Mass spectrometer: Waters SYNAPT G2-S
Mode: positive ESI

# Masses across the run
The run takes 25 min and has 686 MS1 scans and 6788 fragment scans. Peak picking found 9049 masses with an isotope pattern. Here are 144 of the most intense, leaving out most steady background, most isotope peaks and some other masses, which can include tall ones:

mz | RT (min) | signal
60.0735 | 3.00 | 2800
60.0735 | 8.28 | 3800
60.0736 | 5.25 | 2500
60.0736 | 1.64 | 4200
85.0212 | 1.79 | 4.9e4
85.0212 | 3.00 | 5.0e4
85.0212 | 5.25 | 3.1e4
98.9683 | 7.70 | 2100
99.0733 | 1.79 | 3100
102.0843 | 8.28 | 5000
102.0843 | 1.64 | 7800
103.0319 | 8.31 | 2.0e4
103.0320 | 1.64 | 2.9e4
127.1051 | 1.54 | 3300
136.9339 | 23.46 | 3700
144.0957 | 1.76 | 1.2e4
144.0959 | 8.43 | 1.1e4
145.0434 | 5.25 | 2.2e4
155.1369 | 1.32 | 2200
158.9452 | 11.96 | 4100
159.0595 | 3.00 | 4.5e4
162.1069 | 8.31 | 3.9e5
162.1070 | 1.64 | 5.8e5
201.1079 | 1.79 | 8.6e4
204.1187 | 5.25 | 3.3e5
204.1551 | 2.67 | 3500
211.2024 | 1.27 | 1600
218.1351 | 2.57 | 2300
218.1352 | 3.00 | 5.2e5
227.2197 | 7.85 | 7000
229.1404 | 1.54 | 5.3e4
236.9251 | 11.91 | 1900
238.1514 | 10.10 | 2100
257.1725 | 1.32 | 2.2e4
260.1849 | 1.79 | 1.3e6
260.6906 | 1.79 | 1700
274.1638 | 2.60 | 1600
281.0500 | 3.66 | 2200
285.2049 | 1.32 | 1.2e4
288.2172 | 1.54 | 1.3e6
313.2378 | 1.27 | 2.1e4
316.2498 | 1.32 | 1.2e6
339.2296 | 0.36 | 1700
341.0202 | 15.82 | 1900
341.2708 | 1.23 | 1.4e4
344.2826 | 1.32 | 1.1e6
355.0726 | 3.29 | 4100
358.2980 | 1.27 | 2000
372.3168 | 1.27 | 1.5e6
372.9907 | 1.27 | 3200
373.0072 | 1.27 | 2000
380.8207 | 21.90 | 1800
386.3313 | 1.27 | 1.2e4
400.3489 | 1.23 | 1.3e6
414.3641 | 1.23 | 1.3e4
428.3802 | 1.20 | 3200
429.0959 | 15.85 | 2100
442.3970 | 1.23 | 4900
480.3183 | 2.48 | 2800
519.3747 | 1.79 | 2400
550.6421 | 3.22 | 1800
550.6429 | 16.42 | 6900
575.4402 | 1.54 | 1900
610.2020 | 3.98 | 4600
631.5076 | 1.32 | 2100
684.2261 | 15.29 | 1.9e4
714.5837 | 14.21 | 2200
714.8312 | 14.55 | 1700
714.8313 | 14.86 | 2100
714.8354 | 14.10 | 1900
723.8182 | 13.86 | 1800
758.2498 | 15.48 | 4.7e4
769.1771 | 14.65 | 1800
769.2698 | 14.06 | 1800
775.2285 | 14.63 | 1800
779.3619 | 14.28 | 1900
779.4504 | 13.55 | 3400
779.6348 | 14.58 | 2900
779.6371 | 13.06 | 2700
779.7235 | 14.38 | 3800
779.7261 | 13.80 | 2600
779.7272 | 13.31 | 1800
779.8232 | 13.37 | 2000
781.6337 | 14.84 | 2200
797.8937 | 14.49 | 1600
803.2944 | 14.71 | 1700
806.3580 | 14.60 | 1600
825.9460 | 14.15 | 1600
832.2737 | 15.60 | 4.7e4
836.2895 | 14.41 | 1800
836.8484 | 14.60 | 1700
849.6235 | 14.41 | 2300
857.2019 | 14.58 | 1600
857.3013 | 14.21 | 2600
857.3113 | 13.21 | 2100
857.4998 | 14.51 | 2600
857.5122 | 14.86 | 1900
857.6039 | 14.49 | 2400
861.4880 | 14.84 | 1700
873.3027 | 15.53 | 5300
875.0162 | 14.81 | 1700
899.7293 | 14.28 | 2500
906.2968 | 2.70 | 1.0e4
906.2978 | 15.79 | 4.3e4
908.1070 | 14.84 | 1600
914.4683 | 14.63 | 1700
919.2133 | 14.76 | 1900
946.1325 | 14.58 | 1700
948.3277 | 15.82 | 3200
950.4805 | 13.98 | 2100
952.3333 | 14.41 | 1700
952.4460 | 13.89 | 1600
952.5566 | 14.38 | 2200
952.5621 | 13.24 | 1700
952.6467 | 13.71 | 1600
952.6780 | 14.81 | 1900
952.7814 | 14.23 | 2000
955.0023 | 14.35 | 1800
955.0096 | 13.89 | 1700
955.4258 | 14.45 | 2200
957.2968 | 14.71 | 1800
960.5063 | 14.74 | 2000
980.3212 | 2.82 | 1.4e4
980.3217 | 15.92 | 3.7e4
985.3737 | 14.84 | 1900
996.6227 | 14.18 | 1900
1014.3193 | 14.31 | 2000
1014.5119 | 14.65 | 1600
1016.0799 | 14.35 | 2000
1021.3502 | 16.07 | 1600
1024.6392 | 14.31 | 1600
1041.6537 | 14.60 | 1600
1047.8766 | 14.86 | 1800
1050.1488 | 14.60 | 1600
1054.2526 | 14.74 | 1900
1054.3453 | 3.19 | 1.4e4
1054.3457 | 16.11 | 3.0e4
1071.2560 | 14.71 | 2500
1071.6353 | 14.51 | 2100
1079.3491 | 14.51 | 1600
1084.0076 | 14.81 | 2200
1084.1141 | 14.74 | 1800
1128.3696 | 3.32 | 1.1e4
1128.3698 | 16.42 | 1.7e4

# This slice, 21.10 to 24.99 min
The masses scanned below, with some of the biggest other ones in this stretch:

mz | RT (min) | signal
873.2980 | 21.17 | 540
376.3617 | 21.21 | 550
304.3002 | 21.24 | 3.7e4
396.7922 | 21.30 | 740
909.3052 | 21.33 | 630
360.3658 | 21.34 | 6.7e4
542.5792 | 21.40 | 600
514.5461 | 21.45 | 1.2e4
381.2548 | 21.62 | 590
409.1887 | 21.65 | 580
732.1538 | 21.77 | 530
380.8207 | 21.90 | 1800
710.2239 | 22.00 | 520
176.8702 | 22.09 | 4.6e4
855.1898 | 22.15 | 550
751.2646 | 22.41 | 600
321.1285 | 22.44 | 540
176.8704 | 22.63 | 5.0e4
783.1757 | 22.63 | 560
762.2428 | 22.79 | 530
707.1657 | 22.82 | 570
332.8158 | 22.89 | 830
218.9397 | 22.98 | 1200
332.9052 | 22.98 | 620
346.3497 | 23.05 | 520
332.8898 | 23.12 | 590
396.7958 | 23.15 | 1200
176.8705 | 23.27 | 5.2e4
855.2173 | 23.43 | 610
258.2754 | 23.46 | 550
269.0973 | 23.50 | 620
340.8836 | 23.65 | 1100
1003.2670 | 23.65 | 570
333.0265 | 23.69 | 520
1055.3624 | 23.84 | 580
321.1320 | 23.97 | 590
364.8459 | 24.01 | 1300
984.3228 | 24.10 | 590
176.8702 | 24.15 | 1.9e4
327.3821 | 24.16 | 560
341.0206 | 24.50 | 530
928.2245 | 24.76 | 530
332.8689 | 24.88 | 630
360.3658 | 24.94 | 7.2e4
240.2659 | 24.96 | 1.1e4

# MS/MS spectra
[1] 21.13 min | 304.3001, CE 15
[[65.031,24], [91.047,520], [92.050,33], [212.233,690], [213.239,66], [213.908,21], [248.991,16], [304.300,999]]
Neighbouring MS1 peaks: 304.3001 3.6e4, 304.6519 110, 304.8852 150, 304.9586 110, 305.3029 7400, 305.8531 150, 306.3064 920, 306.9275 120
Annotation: Ion formula C21H38N+; adduct and structure open. A better scan would help confirm this. Some main peaks are unassigned, so the spectrum may be mixed.

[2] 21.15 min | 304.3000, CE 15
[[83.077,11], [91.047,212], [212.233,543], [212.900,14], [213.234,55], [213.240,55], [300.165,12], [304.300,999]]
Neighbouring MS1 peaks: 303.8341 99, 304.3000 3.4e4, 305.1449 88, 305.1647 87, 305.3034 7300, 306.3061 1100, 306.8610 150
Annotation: Ion formula C21H38N+; adduct and structure open. A better scan would help confirm this.

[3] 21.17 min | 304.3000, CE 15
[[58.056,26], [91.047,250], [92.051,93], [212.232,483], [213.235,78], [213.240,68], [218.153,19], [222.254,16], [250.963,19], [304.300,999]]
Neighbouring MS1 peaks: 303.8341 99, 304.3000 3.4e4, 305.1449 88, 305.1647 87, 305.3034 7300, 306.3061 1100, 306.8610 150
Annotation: Ion formula C21H38N+; adduct and structure open. A better scan would help confirm this.

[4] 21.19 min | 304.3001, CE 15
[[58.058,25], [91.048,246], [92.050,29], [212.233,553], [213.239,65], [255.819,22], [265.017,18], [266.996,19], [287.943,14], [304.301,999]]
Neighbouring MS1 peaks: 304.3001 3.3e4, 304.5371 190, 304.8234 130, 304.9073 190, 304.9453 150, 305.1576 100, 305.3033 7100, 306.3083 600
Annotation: Ion formula C21H38N+; adduct and structure open. A better scan would help confirm this.

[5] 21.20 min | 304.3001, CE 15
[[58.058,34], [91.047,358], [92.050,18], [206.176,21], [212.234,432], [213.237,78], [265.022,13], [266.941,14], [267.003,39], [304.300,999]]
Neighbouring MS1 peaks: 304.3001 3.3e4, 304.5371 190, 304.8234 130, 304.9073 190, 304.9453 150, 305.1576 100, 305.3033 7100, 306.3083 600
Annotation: Ion formula C21H38N+; adduct and structure open. A better scan would help confirm this.

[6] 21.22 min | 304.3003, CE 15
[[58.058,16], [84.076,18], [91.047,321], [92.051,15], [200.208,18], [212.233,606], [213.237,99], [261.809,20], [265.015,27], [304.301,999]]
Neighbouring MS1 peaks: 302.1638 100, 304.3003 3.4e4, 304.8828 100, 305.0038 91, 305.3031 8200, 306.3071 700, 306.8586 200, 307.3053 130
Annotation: Ion formula C21H38N+; adduct and structure open. A better scan would help confirm this.

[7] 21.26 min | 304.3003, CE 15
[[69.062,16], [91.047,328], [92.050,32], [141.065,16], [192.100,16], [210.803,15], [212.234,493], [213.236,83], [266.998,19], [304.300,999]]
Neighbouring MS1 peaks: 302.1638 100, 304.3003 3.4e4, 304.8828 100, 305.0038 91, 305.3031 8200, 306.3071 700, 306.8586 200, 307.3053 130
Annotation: Ion formula C21H38N+; adduct and structure open. A better scan would help confirm this.

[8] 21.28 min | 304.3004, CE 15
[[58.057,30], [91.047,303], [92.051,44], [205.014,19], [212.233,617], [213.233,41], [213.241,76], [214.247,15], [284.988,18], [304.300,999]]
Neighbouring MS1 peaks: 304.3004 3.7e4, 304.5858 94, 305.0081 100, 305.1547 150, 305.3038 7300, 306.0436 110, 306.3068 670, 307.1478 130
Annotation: Ion formula C21H38N+; adduct and structure open. A better scan would help confirm this.

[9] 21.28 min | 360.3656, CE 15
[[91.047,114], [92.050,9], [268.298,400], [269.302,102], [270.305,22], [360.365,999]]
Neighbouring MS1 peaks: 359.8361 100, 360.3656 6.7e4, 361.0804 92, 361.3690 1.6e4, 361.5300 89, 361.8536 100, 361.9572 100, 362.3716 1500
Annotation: [M]+ of C25H46N; probably Cetalkonium, CCCCCCCCCCCCCCCC[N+](C)(C)Cc1ccccc1 or a near isomer. A better scan would help confirm this.
Fragment ions:
360.365: precursor
268.298: C18H38N+

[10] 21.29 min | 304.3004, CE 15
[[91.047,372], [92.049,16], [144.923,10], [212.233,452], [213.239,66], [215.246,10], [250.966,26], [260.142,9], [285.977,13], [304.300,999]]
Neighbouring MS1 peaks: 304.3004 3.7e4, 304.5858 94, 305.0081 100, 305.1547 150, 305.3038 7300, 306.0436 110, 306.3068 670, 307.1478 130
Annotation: Ion formula C21H38N+; adduct and structure open. A better scan would help confirm this.

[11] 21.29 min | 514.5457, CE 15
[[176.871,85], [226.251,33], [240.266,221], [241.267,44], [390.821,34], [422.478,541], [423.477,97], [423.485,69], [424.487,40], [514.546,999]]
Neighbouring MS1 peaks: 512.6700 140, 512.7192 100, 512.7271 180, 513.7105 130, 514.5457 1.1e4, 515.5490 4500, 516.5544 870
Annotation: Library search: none. No formula scored well. Precursor loses C3H9NO2 to 423.485, C3H9NO2 to 423.477.

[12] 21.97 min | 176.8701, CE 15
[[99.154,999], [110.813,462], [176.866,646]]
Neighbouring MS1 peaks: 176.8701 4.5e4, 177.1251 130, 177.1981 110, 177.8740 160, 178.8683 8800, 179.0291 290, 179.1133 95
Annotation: Reads as inorganic or metal-containing ion. A better scan would help confirm this.

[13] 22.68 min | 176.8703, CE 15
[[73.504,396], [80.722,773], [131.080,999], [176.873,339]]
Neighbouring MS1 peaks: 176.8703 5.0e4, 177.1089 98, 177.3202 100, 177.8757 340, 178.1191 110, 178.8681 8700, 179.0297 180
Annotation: Reads as inorganic or metal-containing ion. A better scan would help confirm this.

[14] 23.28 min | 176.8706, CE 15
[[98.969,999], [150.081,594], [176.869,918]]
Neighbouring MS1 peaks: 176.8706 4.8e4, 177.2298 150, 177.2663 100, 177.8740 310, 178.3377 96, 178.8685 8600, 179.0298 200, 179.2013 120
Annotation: Reads as inorganic or metal-containing ion. A better scan would help confirm this.

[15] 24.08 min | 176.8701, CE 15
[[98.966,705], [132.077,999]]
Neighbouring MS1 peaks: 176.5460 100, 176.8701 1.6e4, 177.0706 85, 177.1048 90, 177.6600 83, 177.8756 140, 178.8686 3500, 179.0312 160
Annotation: Reads as inorganic or metal-containing ion. A better scan would help confirm this.

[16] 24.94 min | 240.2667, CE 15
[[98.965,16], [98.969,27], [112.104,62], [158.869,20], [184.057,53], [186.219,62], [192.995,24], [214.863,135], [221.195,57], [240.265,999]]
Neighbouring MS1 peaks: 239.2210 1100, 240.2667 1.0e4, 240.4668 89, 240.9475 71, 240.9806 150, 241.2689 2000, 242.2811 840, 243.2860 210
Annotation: Ion formula C16H34N+; adduct and structure open. Possibly formed in the source.

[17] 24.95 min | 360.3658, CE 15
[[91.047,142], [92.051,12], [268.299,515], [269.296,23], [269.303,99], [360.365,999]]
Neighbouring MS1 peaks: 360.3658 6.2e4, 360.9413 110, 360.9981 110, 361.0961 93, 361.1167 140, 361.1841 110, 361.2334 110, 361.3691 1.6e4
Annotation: [M]+ of C25H46N; probably Cetalkonium, CCCCCCCCCCCCCCCC[N+](C)(C)Cc1ccccc1 or a near isomer. Class: Benzene and substituted derivatives. A better scan would help confirm this.
Fragment ions:
360.365: precursor
268.299: C18H38N+

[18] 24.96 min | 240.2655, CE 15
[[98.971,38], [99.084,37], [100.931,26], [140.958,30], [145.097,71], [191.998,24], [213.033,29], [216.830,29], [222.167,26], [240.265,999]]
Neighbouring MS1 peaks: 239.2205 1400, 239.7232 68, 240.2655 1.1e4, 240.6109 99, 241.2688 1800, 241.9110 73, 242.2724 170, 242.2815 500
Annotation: Ion formula C16H34N+; adduct and structure open. Possibly formed in the source.

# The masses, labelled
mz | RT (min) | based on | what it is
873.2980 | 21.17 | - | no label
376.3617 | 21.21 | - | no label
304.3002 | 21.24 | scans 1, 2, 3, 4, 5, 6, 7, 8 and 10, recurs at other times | probably C21H38N+ (the spectrum may be mixed) (perhaps background, or a peak's tail)
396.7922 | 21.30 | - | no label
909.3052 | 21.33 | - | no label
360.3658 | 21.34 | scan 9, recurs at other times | likely Cetalkonium or an isomer, C25H46N [M]+, usually a lab contaminant (perhaps background, or a peak's tail)
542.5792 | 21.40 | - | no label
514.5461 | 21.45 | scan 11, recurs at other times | no label (perhaps background, or a peak's tail)
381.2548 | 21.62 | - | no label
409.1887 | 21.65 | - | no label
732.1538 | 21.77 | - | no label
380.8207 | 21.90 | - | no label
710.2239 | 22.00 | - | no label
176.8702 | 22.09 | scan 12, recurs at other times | probably an inorganic or metal-containing ion (perhaps background, or a peak's tail)
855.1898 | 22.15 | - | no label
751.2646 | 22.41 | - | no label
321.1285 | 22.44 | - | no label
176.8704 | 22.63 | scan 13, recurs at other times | probably an inorganic or metal-containing ion (perhaps background, or a peak's tail)
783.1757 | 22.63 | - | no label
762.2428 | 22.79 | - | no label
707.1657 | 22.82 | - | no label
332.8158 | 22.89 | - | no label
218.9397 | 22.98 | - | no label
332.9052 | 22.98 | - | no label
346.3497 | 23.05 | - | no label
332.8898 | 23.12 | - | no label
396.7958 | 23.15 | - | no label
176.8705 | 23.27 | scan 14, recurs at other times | probably an inorganic or metal-containing ion (perhaps background, or a peak's tail)
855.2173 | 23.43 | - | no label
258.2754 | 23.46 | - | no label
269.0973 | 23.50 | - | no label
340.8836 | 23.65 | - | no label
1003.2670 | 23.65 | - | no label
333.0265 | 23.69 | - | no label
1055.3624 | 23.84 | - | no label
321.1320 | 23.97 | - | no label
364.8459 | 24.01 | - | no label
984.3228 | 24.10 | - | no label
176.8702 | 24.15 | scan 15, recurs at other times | probably an inorganic or metal-containing ion (perhaps background, or a peak's tail)
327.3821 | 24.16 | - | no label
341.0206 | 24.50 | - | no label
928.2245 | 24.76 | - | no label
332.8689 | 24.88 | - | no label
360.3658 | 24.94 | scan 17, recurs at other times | likely Cetalkonium or an isomer, C25H46N [M]+, usually a lab contaminant (perhaps background, or a peak's tail)
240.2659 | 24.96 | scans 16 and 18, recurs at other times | probably C16H34N+ (perhaps background, or a peak's tail)